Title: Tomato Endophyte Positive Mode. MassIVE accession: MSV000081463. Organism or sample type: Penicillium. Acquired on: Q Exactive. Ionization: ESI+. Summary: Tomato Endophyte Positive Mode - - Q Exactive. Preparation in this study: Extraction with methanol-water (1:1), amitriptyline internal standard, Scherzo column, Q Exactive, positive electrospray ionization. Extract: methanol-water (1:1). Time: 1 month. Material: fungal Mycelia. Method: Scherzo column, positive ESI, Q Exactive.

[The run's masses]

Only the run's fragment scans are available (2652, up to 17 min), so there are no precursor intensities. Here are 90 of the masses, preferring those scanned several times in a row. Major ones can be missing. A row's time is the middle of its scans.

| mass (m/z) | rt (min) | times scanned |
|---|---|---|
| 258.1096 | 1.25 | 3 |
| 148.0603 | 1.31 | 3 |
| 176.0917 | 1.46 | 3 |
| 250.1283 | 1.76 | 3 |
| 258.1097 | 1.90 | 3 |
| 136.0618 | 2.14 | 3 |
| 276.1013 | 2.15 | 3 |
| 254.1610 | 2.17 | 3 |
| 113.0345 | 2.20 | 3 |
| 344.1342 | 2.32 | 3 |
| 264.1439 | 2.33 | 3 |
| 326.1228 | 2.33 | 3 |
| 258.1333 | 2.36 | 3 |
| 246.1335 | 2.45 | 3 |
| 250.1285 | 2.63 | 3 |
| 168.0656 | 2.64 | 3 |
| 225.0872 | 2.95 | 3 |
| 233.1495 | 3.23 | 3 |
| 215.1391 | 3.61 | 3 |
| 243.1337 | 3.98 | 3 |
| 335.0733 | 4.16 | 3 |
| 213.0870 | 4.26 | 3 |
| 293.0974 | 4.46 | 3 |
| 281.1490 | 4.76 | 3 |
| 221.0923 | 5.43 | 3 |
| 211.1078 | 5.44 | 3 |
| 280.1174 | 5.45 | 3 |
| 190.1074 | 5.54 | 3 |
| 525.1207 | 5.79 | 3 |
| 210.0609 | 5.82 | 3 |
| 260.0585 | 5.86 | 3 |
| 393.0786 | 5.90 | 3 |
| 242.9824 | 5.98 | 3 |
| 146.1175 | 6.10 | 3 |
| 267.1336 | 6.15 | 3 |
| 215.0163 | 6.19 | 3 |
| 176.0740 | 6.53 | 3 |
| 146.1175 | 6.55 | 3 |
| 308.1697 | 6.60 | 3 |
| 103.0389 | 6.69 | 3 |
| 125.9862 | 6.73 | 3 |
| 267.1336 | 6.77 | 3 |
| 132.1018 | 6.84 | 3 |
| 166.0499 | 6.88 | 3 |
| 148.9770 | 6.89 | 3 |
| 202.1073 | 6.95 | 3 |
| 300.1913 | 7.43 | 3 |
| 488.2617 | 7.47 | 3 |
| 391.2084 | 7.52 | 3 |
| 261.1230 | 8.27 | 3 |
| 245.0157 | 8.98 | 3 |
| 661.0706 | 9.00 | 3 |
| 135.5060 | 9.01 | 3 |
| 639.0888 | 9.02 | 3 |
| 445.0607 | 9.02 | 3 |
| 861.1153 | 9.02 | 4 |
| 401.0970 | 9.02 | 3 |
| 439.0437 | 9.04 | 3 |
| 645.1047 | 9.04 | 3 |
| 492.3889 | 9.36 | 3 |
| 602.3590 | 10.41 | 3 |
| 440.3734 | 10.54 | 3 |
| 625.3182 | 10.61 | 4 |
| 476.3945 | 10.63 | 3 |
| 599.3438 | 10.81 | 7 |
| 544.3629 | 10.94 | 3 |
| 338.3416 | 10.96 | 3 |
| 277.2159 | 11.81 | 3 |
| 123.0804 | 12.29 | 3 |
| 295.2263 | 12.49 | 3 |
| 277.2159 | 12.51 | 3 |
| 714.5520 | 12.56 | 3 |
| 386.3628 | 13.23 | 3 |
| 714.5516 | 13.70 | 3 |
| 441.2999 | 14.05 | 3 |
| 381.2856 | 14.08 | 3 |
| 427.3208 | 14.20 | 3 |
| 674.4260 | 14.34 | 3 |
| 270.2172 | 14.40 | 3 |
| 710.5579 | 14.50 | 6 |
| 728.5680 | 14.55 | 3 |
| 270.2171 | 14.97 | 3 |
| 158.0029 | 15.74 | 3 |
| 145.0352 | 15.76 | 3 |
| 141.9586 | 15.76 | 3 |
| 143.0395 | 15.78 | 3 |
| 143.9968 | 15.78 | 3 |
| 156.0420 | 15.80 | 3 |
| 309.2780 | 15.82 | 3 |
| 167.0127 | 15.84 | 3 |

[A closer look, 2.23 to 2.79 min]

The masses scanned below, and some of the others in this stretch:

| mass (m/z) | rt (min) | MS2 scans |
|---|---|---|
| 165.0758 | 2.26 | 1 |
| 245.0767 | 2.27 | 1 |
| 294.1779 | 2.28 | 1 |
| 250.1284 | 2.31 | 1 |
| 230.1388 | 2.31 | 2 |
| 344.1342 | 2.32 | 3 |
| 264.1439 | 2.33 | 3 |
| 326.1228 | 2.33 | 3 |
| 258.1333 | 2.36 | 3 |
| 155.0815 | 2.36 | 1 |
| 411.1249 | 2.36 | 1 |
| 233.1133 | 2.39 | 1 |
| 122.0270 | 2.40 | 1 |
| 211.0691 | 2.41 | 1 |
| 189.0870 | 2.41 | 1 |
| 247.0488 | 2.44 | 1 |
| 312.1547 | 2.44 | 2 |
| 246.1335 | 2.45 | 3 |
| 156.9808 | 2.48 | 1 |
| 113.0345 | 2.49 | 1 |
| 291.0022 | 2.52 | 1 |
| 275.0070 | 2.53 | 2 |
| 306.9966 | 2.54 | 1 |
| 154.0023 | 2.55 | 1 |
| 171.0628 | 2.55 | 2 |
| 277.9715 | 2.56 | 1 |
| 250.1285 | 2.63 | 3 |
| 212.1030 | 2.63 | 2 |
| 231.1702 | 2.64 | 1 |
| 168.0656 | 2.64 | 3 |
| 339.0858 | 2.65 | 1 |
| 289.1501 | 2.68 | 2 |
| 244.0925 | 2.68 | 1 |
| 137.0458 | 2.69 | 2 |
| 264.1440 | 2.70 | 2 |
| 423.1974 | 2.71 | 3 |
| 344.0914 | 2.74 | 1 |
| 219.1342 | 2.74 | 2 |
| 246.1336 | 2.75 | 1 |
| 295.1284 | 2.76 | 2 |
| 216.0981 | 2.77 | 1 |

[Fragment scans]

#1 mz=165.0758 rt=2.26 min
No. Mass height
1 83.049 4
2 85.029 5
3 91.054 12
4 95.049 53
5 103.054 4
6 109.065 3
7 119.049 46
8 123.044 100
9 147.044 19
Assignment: Likely formula C6H12O5 ([M+H]+, ion C6H13O5+). Some main peaks are unassigned, so the spectrum may be mixed.

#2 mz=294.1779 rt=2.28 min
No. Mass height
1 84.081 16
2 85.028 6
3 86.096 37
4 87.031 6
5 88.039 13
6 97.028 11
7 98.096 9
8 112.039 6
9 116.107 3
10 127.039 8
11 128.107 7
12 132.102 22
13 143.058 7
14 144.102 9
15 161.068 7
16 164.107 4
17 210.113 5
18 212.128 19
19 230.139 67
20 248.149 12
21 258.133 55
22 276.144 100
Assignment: By mass alone: 144.102 C7H14NO2+, 132.102 C6H14NO2+, 128.107 C7H14NO+, 127.039 C6H7O3+, 112.039 C5H6NO2+, 98.096 C6H12N+, 97.028 C5H5O2+, 88.039 C3H6NO2+, 86.096 C5H12N+, 85.028 C4H5O2+, 84.081 C5H10N+.

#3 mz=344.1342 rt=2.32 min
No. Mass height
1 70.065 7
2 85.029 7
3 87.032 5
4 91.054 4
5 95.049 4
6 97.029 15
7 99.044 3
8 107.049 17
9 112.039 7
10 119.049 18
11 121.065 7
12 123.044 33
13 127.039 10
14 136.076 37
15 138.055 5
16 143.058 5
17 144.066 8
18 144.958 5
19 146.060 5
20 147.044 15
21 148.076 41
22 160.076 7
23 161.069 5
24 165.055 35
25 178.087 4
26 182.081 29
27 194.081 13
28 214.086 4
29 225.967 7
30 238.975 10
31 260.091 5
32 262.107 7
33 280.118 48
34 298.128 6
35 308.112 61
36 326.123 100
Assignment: Likely formula C15H21NO8 ([M+H]+, ion C15H22NO8+). Likely class: Carboxylic acids and derivatives.
Structure candidates for C15H21NO8 [M+H]+, most likely first: N-(1-deoxy-fructopyranos-1-yl)-tyrosine betaine, O=C(O)C(Cc1ccc(O)cc1)NCC1(O)OCC(O)C(O)C1O: 0.18; N-Fructosyl tyrosine, O=C(O)C(Cc1ccc(O)cc1)NCC1(O)OC(CO)C(O)C1O: 0.17; O=C(O)C(Cc1ccc(O)cc1)NCC(=O)C(O)C(O)C(O)CO: 0.03; none of these: 0.62
Peaks: 326.123 = C15H20NO7+ (loss of H2O); 308.112 = C15H18NO6+ (loss of 2 H2O); 298.128 = C14H20NO6+ (loss of CH2O2); 280.118 = C14H18NO5+ (loss of CH2O2 + H2O); 262.107 = C14H16NO4+; 260.091 = C14H14NO4+; 214.086 = C13H12NO2+; 194.081 = C10H12NO3+; 182.081 = C9H12NO3+; 178.087 = C10H12NO2+; 165.055 = C9H9O3+; 160.076 = C10H10NO+; 148.076 = C9H10NO+; 147.044 = C9H7O2+; 146.060 = C9H8NO+; 144.066 = C6H10NO3+; 138.055 = C7H8NO2+; 136.076 = C8H10NO+; 127.039 = C6H7O3+; 123.044 = C7H7O2+; 121.065 = C8H9O+; 119.049 = C8H7O+; 112.039 = C5H6NO2+; 107.049 = C7H7O+; 97.029 = C5H5O2+; 95.049 = C6H7O+; 85.029 = C4H5O2+; 70.065 = C4H8N+

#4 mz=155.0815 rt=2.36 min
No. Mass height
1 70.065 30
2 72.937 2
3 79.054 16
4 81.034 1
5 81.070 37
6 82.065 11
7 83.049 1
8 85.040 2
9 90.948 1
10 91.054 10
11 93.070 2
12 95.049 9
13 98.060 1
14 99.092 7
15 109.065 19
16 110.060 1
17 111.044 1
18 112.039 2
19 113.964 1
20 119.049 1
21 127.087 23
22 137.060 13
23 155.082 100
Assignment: Likely formula C7H10N2O2 ([M+H]+, ion C7H11N2O2+). This scan alone may not settle the call.
Structure candidates for C7H10N2O2 [M+H]+, most likely first: Cyclo-prolylglycine, O=C1NCC(=O)N2CCCC12: 0.20; none of these: 0.80
Peaks: 155.082 = C7H11N2O2+ (precursor); 127.087 = C6H11N2O+ (loss of CO); 112.039 = C5H6NO2+ (loss of C2H5N); 99.092 = C5H11N2+ (loss of C2O2); 95.049 = C6H7O+ (loss of CH4N2O); 85.040 = C3H5N2O+ (loss of C4H6O); 82.065 = C5H8N+ (loss of C2H3NO2); 81.070 = C6H9+ (loss of CH2N2O2); 79.054 = C6H7+ (loss of CH4N2O2); 70.065 = C4H8N+ (loss of C3H3NO2)

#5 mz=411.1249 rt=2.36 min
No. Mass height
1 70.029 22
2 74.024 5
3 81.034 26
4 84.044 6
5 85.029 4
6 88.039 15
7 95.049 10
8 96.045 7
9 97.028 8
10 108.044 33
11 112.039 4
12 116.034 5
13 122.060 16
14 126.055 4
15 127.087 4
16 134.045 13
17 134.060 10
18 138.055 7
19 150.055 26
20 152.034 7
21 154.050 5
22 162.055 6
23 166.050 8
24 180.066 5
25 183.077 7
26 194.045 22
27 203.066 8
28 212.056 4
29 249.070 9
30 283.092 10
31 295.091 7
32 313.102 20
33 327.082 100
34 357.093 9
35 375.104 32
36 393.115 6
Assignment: Likely formula C14H22N2O12 ([M+H]+, ion C14H23N2O12+).
Peaks: 393.115 = C14H21N2O11+ (loss of H2O); 375.104 = C14H19N2O10+ (loss of 2 H2O); 357.093 = C14H17N2O9+ (loss of 3 H2O); 327.082 = C13H15N2O8+; 313.102 = C13H17N2O7+; 295.091 = C13H15N2O6+; 283.092 = C12H15N2O6+; 212.056 = C9H10NO5+; 203.066 = C7H11N2O5+; 194.045 = C9H8NO4+; 183.077 = C8H11N2O3+; 180.066 = C9H10NO3+; 166.050 = C8H8NO3+; 162.055 = C9H8NO2+; 154.050 = C7H8NO3+; 152.034 = C7H6NO3+; 150.055 = C8H8NO2+; 138.055 = C7H8NO2+; 134.060 = C8H8NO+; 134.045 = C4H8NO4+; 127.087 = C6H11N2O+; 126.055 = C6H8NO2+; 122.060 = C7H8NO+; 116.034 = C4H6NO3+; 112.039 = C5H6NO2+; 108.044 = C6H6NO+; 97.028 = C5H5O2+; 96.045 = C5H6NO+; 95.049 = C6H7O+; 88.039 = C3H6NO2+; 84.044 = C4H6NO+; 81.034 = C5H5O+; 74.024 = C2H4NO2+; 70.029 = C3H4NO+

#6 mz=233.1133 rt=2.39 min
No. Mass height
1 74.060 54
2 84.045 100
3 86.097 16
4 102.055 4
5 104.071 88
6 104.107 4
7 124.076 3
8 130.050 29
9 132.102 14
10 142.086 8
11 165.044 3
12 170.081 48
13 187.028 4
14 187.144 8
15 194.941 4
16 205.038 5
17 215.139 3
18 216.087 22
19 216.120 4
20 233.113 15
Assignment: Tentatively gamma-Glutamyl-2-aminobutyric acid, CCC(NC(=O)CCC(N)C(=O)O)C(=O)O (C9H16N2O5, [M+H]+). Likely class: Carboxylic acids and derivatives.
Structure candidates for C9H16N2O5 [M+H]+, most likely first: gamma-Glutamyl-2-aminobutyric acid, CCC(NC(=O)CCC(N)C(=O)O)C(=O)O: 0.51; CC(CNC(=O)CCC(N)C(=O)O)C(=O)O: 0.03; none of these: 0.46
Peaks: 233.113 = C9H17N2O5+ (precursor); 216.087 = C9H14NO5+ (loss of NH3); 170.081 = C8H12NO3+ (loss of CH5NO2); 142.086 = C7H12NO2+ (loss of C2H5NO3); 132.102 = C6H14NO2+; 130.050 = C5H8NO3+; 104.107 = C5H14NO+; 104.071 = C4H10NO2+; 86.097 = C5H12N+; 84.045 = C4H6NO+; 74.060 = C3H8NO+

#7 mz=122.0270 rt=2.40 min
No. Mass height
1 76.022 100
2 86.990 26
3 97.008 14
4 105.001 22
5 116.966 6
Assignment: Tentatively Cysteine, NC(CS)C(=O)O (C3H7NO2S, [M+H]+). Likely class: Carboxylic acids and derivatives.
Structure candidates for C3H7NO2S [M+H]+, most likely first: Cysteine, NC(CS)C(=O)O: 0.56; 2-(sulfanylamino)propanoic acid, CC(NS)C(=O)O: 0.04; none of these: 0.40
Peaks: 105.001 = C3H5O2S+ (loss of NH3); 86.990 = C3H3OS+ (loss of H2O + NH3); 76.022 = C2H6NS+ (loss of CH2O2)

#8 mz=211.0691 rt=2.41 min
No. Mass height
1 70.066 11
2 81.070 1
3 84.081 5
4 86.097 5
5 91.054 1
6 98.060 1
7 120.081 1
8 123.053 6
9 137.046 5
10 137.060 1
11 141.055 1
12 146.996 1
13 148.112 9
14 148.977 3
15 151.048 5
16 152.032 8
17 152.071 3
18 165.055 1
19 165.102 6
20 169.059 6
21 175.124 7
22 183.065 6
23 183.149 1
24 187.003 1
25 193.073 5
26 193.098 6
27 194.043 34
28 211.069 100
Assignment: Likely formula C7H12N2O4 ([M+Na]+, ion C7H12N2NaO4+). Likely class: Carboxylic acids and derivatives.
Structure candidates for C7H12N2O4 [M+Na]+, most likely first: Aceglutamide, CC(=O)NC(CCC(N)=O)C(=O)O: 0.25; none of these: 0.75
Peaks: 211.069 = C7H12N2NaO4+ (precursor); 194.043 = C7H9NNaO4+ (loss of NH3); 169.059 = C5H10N2NaO3+ (loss of C2H2O); 152.032 = C5H7NNaO3+ (loss of C2H5NO); 151.048 = C5H8N2NaO2+ (loss of C2H4O2); 123.053 = C4H8N2NaO+ (loss of C3H4O3); 98.060 = C5H8NO+; 86.097 = C5H12N+; 84.081 = C5H10N+; 70.066 = C4H8N+

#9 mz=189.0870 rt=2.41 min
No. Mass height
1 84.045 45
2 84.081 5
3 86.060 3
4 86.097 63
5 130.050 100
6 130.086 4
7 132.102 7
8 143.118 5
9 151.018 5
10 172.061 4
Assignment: Comes out with scan 8, and together they fit one molecule, C7H12N2O4, as [M+Na]+ there and [M+H]+ here. [M+H]+ of C7H12N2O4; a weak lead is Aceglutamide, CC(=O)NC(CCC(N)=O)C(=O)O or something close to it. Likely class: Carboxylic acids and derivatives.
Structure candidates for C7H12N2O4 [M+H]+, most likely first: Aceglutamide, CC(=O)NC(CCC(N)=O)C(=O)O: 0.35; none of these: 0.65
Peaks: 130.050 = C5H8NO3+ (loss of C2H5NO); 86.097 = C5H12N+; 84.081 = C5H10N+; 84.045 = C4H6NO+

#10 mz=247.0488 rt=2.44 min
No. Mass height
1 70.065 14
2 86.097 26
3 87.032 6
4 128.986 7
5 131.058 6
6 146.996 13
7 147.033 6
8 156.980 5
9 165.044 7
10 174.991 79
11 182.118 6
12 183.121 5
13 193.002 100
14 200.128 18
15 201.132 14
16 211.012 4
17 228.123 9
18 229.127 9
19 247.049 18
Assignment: Reads as metal adduct ion.

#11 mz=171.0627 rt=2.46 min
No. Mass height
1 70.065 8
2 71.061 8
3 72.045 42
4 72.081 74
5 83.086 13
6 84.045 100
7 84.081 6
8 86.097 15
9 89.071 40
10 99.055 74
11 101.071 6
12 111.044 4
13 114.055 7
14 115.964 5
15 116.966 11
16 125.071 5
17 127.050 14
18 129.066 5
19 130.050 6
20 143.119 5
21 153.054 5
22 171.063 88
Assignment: By mass alone: 130.050 C5H8NO3+, 129.066 C5H9N2O2+, 127.050 C5H7N2O2+, 114.055 C5H8NO2+, 101.071 C4H9N2O+, 99.055 C4H7N2O+, 89.071 C3H9N2O+.

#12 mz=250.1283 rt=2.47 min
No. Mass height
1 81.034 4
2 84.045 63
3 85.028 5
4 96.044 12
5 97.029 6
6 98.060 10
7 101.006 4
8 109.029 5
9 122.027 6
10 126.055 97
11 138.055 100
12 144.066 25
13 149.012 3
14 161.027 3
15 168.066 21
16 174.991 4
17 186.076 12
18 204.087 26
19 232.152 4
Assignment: [M+H]+ of C10H19NO6; a weak lead is CCOC1OC(CO)C(O)C(O)C1NC(C)=O or something close to it. Likely class: Organooxygen compounds.
Structure candidates for C10H19NO6 [M+H]+, most likely first: CCOC1OC(CO)C(O)C(O)C1NC(C)=O: 0.49; none of these: 0.51
Peaks: 204.087 = C8H14NO5+ (loss of C2H6O); 186.076 = C8H12NO4+; 168.066 = C8H10NO3+; 144.066 = C6H10NO3+; 138.055 = C7H8NO2+; 126.055 = C6H8NO2+; 109.029 = C6H5O2+; 98.060 = C5H8NO+; 97.029 = C5H5O2+; 96.044 = C5H6NO+; 85.028 = C4H5O2+; 84.045 = C4H6NO+; 81.034 = C5H5O+

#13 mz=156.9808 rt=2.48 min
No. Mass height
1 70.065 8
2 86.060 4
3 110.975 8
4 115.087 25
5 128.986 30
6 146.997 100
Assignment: Reads as metal adduct ion.

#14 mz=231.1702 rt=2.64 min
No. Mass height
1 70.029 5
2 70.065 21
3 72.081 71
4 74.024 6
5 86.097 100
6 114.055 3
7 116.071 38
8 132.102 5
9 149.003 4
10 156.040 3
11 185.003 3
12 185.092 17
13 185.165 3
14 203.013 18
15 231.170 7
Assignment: Likely formula C11H22N2O3 ([M+H]+, ion C11H23N2O3+). Likely class: Carboxylic acids and derivatives.
Peaks: 231.170 = C11H23N2O3+ (precursor); 132.102 = C6H14NO2+ (loss of C5H9NO); 116.071 = C5H10NO2+; 86.097 = C5H12N+; 74.024 = C2H4NO2+; 72.081 = C4H10N+; 70.065 = C4H8N+; 70.029 = C3H4NO+

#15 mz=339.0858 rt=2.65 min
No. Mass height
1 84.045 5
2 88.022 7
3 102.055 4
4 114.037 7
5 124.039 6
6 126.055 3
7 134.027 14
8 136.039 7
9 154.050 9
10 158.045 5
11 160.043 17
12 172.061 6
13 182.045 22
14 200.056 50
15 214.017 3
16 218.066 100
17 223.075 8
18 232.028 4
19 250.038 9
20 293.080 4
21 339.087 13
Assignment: C11H19N2O8S+ fits the precursor's mass; [M+H]+ of C11H18N2O8S. Structure not assigned.
Peaks: 339.087 = C11H19N2O8S+ (precursor); 250.038 = C8H12NO6S+ (loss of C3H7NO2); 223.075 = C7H15N2O4S+; 218.066 = C8H12NO6+; 200.056 = C8H10NO5+; 182.045 = C8H8NO4+; 172.061 = C7H10NO4+; 160.043 = C6H10NO2S+; 158.045 = C6H8NO4+; 154.050 = C7H8NO3+; 136.039 = C7H6NO2+; 134.027 = C4H8NO2S+; 124.039 = C6H6NO2+; 114.037 = C5H8NS+; 88.022 = C3H6NS+; 84.045 = C4H6NO+

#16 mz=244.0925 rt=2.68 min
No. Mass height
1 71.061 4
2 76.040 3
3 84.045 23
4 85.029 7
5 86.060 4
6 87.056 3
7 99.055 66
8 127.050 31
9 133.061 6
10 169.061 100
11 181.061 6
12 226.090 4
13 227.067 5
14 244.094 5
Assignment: Ion formula C9H14N3O5+; adduct and structure open.
Peaks: 244.094 = C9H14N3O5+ (precursor); 227.067 = C9H11N2O5+ (loss of NH3); 181.061 = C8H9N2O3+ (loss of CH5NO2); 169.061 = C7H9N2O3+ (loss of C2H5NO2); 133.061 = C4H9N2O3+; 127.050 = C5H7N2O2+; 99.055 = C4H7N2O+; 85.029 = C4H5O2+; 84.045 = C4H6NO+

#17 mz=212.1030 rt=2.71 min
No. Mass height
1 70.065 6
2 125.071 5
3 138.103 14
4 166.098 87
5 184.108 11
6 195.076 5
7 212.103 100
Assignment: Ion formula C9H14N3O3+; adduct and structure open. Likely class: Carboxylic acids and derivatives.
Peaks: 212.103 = C9H14N3O3+ (precursor); 195.076 = C9H11N2O3+ (loss of NH3); 184.108 = C8H14N3O2+ (loss of CO); 166.098 = C8H12N3O+ (loss of CH2O2); 138.103 = C7H12N3+ (loss of C2H2O3); 125.071 = C6H9N2O+ (loss of C3H5NO2); 70.065 = C4H8N+

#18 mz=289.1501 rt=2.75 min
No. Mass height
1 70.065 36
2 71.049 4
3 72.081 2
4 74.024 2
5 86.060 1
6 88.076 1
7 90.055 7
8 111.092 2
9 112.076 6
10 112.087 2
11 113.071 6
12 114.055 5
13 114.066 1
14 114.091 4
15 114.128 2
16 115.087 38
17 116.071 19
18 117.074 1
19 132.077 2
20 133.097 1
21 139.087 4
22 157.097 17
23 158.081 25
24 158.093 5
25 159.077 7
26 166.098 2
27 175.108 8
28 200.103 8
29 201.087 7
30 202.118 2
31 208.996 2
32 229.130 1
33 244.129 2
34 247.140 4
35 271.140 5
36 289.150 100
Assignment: Likely formula C11H20N4O5 ([M+H]+, ion C11H21N4O5+). Likely class: Carboxylic acids and derivatives.
Peaks: 289.150 = C11H21N4O5+ (precursor); 271.140 = C11H19N4O4+ (loss of H2O); 247.140 = C9H19N4O4+ (loss of C2H2O); 244.129 = C10H18N3O4+ (loss of CH3NO); 202.118 = C8H16N3O3+ (loss of C3H5NO2); 201.087 = C8H13N2O4+ (loss of C3H8N2O); 200.103 = C8H14N3O3+ (loss of C3H7NO2); 175.108 = C7H15N2O3+; 166.098 = C8H12N3O+; 159.077 = C6H11N2O3+; 158.093 = C6H12N3O2+; 158.081 = C7H12NO3+; 157.097 = C7H13N2O2+; 139.087 = C7H11N2O+; 132.077 = C4H10N3O2+; 116.071 = C5H10NO2+; 115.087 = C5H11N2O+; 114.128 = C7H16N+; 114.091 = C6H12NO+; 114.055 = C5H8NO2+; 113.071 = C5H9N2O+; 112.087 = C5H10N3+; 112.076 = C6H10NO+; 111.092 = C6H11N2+; 90.055 = C3H8NO2+; 74.024 = C2H4NO2+; 72.081 = C4H10N+; 71.049 = C4H7O+; 70.065 = C4H8N+

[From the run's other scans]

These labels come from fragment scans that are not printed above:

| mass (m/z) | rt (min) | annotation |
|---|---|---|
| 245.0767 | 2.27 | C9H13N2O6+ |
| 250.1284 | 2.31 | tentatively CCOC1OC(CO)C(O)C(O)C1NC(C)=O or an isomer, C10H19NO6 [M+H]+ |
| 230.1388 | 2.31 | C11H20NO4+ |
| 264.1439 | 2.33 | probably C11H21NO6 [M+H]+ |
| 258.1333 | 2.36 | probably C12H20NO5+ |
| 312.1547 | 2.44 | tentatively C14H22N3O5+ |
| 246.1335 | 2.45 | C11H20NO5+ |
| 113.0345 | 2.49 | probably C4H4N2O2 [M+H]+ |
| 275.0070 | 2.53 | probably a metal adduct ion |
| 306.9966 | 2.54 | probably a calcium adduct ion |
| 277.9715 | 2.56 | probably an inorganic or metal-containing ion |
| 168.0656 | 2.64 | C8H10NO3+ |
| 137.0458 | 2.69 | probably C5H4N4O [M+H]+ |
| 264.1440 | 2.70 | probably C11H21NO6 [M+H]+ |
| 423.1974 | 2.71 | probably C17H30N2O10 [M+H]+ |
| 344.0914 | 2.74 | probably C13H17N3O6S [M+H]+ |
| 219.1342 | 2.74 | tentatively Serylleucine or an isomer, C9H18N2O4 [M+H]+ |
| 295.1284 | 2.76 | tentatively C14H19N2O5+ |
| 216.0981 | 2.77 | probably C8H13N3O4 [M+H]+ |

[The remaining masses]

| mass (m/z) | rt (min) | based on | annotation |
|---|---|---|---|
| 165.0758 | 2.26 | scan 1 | probably C6H12O5 [M+H]+ (the spectrum may be mixed) |
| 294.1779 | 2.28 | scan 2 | no label |
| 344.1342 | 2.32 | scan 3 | probably C15H21NO8 [M+H]+ |
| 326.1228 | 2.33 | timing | probably [M+H-H2O]+ of the molecule that gives 344.1342 (C15H21NO8) |
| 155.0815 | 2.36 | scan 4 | probably C7H10N2O2 [M+H]+ |
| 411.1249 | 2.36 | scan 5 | probably C14H22N2O12 [M+H]+ |
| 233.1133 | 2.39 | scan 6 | tentatively gamma-Glutamyl-2-aminobutyric acid, C9H16N2O5 [M+H]+ |
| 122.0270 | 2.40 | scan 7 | tentatively Cysteine, C3H7NO2S [M+H]+ |
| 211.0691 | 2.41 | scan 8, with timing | probably [M+Na]+ of the molecule that gives 189.0870 (tentatively Aceglutamide or an isomer) |
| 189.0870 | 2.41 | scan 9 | tentatively Aceglutamide or an isomer, C7H12N2O4 [M+H]+ |
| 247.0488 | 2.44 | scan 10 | probably a metal adduct ion |
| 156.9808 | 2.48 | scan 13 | probably a metal adduct ion |
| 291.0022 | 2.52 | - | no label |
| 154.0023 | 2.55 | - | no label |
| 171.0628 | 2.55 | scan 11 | no label |
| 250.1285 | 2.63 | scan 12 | tentatively CCOC1OC(CO)C(O)C(O)C1NC(C)=O or an isomer, C10H19NO6 [M+H]+ |
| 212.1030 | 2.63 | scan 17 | C9H14N3O3+ |
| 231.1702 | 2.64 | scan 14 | probably C11H22N2O3 [M+H]+ |
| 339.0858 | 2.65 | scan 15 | probably C11H18N2O8S [M+H]+ |
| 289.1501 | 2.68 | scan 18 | probably C11H20N4O5 [M+H]+ |
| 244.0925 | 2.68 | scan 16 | C9H14N3O5+ |
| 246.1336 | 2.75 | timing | probably [M+H-H2O]+ of the molecule that gives 264.1440 (C11H21NO6) |

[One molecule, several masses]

- At 2.32 min, 2 masses probably come from one molecule, C15H21NO8: 344.1342 [M+H]+ and 326.1228 [M+H-H2O]+.
- At 2.41 min, 2 masses probably come from one molecule, tentatively Aceglutamide or an isomer (C7H12N2O4): 189.0870 [M+H]+ and 211.0691 [M+Na]+.
- At 2.70 min, 2 masses probably come from one molecule, C11H21NO6: 264.1440 [M+H]+ and 246.1336 [M+H-H2O]+.